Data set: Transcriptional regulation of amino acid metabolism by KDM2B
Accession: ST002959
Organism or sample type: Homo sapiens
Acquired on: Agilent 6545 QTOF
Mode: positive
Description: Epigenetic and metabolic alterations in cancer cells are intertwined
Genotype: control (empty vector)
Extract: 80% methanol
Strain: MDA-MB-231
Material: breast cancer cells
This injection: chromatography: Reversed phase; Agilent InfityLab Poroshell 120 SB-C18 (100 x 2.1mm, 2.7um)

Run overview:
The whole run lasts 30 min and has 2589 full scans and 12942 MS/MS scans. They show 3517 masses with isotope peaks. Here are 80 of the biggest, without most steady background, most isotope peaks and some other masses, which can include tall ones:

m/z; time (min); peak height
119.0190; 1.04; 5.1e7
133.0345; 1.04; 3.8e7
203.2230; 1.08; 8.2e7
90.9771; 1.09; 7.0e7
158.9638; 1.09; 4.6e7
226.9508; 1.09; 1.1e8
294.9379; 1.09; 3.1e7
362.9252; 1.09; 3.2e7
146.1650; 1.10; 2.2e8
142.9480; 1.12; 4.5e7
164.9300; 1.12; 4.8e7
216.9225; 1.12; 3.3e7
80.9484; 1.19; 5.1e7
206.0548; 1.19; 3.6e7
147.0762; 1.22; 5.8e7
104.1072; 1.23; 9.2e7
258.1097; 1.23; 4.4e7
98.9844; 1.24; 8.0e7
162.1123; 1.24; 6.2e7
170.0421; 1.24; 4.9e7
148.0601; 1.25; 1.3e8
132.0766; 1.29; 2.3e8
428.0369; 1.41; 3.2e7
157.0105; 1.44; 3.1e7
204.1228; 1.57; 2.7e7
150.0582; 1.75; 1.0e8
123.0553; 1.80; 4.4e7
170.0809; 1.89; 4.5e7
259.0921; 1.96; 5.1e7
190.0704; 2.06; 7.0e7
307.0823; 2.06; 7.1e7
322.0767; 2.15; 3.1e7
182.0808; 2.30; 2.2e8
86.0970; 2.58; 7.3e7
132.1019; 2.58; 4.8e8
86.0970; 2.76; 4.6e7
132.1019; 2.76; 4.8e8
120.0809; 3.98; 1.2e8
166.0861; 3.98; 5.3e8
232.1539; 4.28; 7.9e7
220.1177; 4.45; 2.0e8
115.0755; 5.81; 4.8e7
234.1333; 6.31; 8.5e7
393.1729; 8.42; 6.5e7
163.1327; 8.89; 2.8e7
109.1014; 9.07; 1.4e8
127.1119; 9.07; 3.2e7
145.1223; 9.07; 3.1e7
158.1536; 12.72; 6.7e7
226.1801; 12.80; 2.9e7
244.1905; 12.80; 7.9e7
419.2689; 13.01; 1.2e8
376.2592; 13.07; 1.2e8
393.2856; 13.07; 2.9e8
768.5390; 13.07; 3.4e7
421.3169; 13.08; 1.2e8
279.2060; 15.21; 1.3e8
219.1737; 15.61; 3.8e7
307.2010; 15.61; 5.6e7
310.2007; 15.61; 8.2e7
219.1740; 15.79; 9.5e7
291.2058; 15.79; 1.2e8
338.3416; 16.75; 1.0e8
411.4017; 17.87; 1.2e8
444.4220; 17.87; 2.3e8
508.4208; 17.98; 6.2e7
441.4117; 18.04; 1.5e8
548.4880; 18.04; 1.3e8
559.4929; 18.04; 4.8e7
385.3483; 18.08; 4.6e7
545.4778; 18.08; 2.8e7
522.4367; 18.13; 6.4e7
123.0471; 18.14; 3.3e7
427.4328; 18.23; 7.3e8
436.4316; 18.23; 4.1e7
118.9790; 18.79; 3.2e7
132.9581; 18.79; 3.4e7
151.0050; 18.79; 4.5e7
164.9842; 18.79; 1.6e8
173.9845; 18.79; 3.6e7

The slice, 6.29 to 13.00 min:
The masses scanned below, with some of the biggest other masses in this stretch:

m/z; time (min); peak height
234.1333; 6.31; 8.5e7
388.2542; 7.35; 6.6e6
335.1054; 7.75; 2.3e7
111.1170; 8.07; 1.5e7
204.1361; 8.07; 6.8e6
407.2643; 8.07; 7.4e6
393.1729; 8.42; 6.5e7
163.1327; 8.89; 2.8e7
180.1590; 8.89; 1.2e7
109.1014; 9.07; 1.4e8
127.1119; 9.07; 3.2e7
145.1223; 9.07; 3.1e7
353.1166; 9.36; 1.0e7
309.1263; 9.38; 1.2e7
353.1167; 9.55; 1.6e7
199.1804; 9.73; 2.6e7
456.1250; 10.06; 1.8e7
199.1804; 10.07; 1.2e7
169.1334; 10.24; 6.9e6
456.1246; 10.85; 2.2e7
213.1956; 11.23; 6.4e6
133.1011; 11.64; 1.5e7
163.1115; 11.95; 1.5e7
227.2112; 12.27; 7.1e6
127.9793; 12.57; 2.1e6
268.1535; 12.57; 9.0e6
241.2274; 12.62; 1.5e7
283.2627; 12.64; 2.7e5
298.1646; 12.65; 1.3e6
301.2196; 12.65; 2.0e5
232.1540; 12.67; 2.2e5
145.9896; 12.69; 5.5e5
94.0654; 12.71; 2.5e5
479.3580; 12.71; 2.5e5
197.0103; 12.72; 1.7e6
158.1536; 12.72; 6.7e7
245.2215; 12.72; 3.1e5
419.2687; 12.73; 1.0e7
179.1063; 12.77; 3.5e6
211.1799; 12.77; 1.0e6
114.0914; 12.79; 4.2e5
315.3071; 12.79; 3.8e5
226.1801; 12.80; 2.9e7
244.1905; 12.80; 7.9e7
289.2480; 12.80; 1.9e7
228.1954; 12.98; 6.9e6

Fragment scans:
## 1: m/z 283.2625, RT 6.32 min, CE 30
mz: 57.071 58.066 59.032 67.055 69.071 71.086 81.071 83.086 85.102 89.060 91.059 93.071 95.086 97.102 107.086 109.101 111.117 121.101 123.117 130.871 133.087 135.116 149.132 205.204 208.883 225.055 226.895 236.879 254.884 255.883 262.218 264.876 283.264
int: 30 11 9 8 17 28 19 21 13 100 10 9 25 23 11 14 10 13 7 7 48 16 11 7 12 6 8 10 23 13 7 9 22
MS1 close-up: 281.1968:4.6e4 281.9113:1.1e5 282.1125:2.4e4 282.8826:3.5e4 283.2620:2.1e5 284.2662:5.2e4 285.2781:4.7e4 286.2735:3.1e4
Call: Composition C18H35O2+; not identified further.
Peak formulas, by exact mass:
283.264 C18H35O2+ precursor
149.132 C11H17+
123.117 C9H15+
121.101 C9H13+
111.117 C8H15+
109.101 C8H13+
107.086 C8H11+
97.102 C7H13+
95.086 C7H11+
93.071 C7H9+
85.102 C6H13+
83.086 C6H11+
81.071 C6H9+
71.086 C5H11+
69.071 C5H9+
67.055 C5H7+
57.071 C4H9+

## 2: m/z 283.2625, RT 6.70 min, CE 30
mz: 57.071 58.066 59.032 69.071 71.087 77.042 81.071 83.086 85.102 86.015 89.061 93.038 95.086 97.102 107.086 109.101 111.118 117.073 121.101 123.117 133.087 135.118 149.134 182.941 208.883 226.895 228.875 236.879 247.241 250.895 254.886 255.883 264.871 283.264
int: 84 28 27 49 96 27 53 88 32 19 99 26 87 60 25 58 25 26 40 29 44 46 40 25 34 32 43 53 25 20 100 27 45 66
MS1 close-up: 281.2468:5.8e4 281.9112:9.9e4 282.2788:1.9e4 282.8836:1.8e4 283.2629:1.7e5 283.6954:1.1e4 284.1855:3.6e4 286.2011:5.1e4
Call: Composition C18H35O2+; not identified further. Likely class: Fatty Acyls.
Peak formulas, by exact mass:
283.264 C18H35O2+ precursor
149.134 C11H17+
135.118 C10H15+
123.117 C9H15+
121.101 C9H13+
111.118 C8H15+
109.101 C8H13+
107.086 C8H11+
97.102 C7H13+
95.086 C7H11+
85.102 C6H13+
83.086 C6H11+
81.071 C6H9+
71.087 C5H11+
69.071 C5H9+
57.071 C4H9+

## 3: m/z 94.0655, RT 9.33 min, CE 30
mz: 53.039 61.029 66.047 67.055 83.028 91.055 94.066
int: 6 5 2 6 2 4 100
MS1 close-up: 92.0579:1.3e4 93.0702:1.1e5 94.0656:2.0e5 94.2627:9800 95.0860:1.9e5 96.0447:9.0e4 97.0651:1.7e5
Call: Ion formula probably C6H8N+.
Peak formulas, by exact mass:
94.066 C6H8N+ precursor
67.055 C5H7+ loss of HCN
53.039 C4H5+ loss of C2H3N

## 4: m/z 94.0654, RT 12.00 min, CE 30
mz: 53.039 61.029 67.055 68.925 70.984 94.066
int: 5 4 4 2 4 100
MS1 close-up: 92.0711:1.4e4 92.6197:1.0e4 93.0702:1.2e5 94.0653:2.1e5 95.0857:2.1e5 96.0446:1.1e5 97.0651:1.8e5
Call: Ion formula probably C6H8N+.

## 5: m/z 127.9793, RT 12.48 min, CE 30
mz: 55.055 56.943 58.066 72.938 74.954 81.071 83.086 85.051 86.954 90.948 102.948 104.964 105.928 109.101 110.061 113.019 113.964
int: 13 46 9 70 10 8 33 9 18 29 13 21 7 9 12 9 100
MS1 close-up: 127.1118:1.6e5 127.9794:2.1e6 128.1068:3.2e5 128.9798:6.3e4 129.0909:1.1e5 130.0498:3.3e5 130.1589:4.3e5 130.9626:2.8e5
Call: Likely inorganic or metal-containing ion.

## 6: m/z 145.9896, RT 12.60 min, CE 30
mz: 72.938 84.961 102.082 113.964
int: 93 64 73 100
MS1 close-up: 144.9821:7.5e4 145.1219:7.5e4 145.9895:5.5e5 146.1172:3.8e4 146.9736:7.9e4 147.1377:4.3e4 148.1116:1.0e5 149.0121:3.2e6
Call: Likely inorganic or metal-containing ion.

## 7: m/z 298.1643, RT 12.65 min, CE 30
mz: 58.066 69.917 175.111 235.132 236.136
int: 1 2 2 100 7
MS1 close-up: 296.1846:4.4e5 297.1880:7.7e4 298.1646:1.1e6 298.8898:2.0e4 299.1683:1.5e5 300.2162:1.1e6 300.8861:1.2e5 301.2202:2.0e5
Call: Ion formula probably C15H24NO5+.

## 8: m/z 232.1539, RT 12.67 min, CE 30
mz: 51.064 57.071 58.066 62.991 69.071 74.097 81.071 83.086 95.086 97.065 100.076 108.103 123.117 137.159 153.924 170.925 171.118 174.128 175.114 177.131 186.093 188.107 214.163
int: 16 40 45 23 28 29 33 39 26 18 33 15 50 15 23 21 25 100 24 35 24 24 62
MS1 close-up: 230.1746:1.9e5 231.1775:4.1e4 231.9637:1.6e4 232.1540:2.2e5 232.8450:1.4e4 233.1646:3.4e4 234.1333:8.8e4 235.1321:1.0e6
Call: Ion formula probably C11H22NO4+.

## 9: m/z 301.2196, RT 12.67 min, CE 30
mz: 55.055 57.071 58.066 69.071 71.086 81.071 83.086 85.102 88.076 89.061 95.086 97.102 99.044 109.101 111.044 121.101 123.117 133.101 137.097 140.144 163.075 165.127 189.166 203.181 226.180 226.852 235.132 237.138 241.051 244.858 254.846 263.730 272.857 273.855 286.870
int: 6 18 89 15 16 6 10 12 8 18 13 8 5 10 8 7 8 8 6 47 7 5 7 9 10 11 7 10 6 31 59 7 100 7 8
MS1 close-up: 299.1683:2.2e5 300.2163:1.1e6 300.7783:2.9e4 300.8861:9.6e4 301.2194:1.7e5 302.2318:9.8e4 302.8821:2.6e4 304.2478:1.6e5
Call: Ion formula probably C16H30NO4+. What was isolated is the M+1 isotope of that ion.

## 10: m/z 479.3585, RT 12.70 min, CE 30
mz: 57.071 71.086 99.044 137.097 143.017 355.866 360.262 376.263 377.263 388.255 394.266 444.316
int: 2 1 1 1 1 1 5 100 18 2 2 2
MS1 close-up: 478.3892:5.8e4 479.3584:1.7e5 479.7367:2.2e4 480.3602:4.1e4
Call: Formula candidates: C26H47N4O4+ 0.22. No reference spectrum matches.

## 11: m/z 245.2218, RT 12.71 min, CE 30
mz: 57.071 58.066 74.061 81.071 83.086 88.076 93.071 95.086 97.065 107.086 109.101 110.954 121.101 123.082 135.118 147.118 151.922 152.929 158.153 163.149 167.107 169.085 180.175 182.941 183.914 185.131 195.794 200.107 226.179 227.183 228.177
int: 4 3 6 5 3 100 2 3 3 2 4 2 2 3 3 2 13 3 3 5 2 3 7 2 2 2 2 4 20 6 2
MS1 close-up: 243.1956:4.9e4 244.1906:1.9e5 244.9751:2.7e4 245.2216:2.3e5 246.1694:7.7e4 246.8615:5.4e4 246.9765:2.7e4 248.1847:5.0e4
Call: Ion formula probably C13H29N2O2+. This ion alone may not settle the call.
Peak formulas, by exact mass:
180.175 C12H22N+
163.149 C12H19+
88.076 C4H10NO+
81.071 C6H9+
74.061 C3H8NO+
57.071 C4H9+

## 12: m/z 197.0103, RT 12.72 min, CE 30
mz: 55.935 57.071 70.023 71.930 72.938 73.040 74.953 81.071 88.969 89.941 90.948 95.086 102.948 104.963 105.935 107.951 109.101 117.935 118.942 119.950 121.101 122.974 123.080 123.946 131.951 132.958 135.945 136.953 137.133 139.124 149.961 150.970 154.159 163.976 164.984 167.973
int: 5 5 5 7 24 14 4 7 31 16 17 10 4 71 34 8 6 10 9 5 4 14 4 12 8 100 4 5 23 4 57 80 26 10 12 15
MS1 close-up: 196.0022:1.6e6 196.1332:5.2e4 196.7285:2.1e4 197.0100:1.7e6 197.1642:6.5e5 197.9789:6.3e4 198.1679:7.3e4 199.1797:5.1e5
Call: Likely inorganic or metal-containing ion.

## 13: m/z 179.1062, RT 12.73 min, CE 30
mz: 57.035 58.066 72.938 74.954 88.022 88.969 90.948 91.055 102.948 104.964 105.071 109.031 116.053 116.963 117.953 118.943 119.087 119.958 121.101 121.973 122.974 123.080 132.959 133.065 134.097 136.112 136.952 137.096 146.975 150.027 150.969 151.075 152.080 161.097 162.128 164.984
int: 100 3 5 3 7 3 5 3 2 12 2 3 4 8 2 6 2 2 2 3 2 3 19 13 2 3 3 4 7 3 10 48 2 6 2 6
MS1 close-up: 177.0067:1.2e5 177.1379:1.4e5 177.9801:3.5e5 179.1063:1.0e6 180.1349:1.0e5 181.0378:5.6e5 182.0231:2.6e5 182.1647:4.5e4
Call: Ion formula probably C11H15O2+. May be an in-source fragment.
Peak formulas, by exact mass:
161.097 C11H13O+ loss of H2O
151.075 C9H11O2+ loss of C2H4
137.096 C9H13O+ loss of C2H2O
133.065 C9H9O+ loss of C2H6O
57.035 C3H5O+

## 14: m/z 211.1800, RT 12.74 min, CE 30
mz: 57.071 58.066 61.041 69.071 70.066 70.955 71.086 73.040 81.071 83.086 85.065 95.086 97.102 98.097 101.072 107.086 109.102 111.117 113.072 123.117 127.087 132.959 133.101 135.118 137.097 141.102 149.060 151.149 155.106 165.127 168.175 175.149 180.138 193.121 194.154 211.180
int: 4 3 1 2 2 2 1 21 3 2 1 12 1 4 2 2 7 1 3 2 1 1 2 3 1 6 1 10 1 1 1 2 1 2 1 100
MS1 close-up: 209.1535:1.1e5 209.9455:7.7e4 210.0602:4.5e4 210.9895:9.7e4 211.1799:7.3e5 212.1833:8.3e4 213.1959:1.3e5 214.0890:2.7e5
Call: C12H23N2O+; most likely C12H22N2O as [M+H]+. No structure assigned.
Peak formulas, by exact mass:
211.180 C12H23N2O+ precursor
194.154 C12H20NO+ loss of NH3
180.138 C11H18NO+ loss of CH5N
168.175 C11H22N+ loss of HNCO
165.127 C11H17O+ loss of CH6N2
151.149 C11H19+ loss of CH4N2O
141.102 C7H13N2O+ loss of C5H10
137.097 C9H13O+ loss of C3H10N2
135.118 C10H15+ loss of C2H8N2O
133.101 C10H13+
127.087 C6H11N2O+ loss of C6H12
123.117 C9H15+ loss of C3H8N2O
113.072 C5H9N2O+ loss of C7H14
111.117 C8H15+
109.102 C8H13+
107.086 C8H11+
101.072 C4H9N2O+
98.097 C6H12N+
97.102 C7H13+
95.086 C7H11+
85.065 C5H9O+
83.086 C6H11+
81.071 C6H9+
73.040 C2H5N2O+
71.086 C5H11+
70.066 C4H8N+
69.071 C5H9+
58.066 C3H8N+
57.071 C4H9+

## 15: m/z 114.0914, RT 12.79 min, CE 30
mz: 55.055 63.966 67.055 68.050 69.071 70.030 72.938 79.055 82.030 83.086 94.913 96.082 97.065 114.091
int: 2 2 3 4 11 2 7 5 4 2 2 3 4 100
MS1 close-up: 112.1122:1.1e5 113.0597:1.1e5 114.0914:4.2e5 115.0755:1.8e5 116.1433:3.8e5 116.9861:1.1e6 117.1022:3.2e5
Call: C6H12NO+; most likely C6H11NO as [M+H]+. No structure assigned.
Structure candidates, most likely first:
0.26 Caprolactam, OC1=NCCCCC1 as [M+H]+
0.06 Aminocaproic acid, NCCCCCC(=O)O as [M+H-H2O]+
0.68 something else
Peak formulas, by exact mass:
114.091 C6H12NO+ precursor
97.065 C6H9O+ loss of NH3
96.082 C6H10N+ loss of H2O
79.055 C6H7+ loss of H2O + NH3
70.030 C3H4NO+ loss of C3H8
69.071 C5H9+ loss of CH3NO
68.050 C4H6N+ loss of C2H6O
67.055 C5H7+ loss of CH5NO
55.055 C4H7+ loss of C2H5NO

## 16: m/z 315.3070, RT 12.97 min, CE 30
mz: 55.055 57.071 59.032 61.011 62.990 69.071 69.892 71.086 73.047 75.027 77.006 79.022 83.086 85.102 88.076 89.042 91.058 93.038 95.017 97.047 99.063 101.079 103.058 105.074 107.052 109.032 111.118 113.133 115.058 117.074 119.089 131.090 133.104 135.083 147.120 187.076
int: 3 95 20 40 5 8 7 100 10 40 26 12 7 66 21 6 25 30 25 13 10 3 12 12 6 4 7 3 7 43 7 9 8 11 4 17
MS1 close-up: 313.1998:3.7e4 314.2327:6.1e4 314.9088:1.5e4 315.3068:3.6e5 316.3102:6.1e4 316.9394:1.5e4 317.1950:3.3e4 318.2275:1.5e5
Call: By mass alone: 88.076 C4H10NO+, 85.102 C6H13+, 83.086 C6H11+, 71.086 C5H11+, 69.071 C5H9+. No formula scored well. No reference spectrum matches.

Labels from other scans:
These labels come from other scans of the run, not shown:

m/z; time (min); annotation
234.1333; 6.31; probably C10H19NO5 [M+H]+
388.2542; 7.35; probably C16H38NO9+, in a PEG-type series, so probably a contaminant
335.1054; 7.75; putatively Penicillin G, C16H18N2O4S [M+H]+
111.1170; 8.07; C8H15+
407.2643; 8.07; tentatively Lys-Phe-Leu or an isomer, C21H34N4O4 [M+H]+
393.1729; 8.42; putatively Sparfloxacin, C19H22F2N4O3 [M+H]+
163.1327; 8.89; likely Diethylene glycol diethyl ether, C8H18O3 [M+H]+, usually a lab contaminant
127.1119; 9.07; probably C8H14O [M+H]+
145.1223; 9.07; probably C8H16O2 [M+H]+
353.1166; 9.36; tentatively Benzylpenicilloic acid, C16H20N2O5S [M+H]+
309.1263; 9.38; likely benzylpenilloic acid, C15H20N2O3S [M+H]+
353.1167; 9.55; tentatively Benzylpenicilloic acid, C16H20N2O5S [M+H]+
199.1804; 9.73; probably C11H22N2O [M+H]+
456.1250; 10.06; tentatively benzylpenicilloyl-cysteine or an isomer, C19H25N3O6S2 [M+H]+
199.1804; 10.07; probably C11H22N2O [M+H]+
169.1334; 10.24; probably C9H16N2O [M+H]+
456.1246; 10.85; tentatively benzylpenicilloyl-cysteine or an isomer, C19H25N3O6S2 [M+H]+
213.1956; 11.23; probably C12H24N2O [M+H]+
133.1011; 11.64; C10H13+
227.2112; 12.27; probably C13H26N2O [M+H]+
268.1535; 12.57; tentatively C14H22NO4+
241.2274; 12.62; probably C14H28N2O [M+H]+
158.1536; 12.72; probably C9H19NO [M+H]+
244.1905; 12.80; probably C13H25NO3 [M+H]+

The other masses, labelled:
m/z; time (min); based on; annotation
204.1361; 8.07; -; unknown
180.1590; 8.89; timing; probably [M+NH4]+ of the molecule that gives 163.1327 (likely Diethylene glycol diethyl ether), usually a lab contaminant
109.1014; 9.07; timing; probably [M+H-2H2O]+ of the molecule that gives 145.1223 (C8H16O2)
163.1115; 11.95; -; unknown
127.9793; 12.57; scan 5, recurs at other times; probably an inorganic or metal-containing ion (perhaps background, or a peak's tail)
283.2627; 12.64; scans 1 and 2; C18H35O2+
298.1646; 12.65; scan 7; tentatively C15H24NO5+
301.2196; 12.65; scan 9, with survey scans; probably an isotope peak of 300.2163
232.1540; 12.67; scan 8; tentatively C11H22NO4+
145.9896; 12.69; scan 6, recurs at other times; probably an inorganic or metal-containing ion (perhaps background, or a peak's tail)
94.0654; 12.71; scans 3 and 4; tentatively C6H8N+
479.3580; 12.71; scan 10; unknown
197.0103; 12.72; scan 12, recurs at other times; probably an inorganic or metal-containing ion (perhaps background, or a peak's tail)
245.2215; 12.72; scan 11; tentatively C13H29N2O2+
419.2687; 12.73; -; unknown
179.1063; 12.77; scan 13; tentatively C11H15O2+
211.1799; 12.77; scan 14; probably C12H22N2O [M+H]+
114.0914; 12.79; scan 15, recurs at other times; probably C6H11NO [M+H]+ (perhaps background, or a peak's tail)
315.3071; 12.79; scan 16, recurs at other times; unknown (perhaps background, or a peak's tail)
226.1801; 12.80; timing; probably [M+H-H2O]+ of the molecule that gives 244.1905 (C13H25NO3)
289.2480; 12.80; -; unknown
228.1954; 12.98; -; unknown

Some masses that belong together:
- At 8.89 min, 2 masses probably come from one molecule, likely Diethylene glycol diethyl ether (C8H18O3), usually a lab contaminant: 163.1327 [M+H]+ and 180.1590 [M+NH4]+.
- At 9.07 min, 2 masses probably come from one molecule, C8H16O2: 145.1223 [M+H]+ and 109.1014 [M+H-2H2O]+.
- At 12.80 min, 2 masses probably come from one molecule, C13H25NO3: 244.1905 [M+H]+ and 226.1801 [M+H-H2O]+.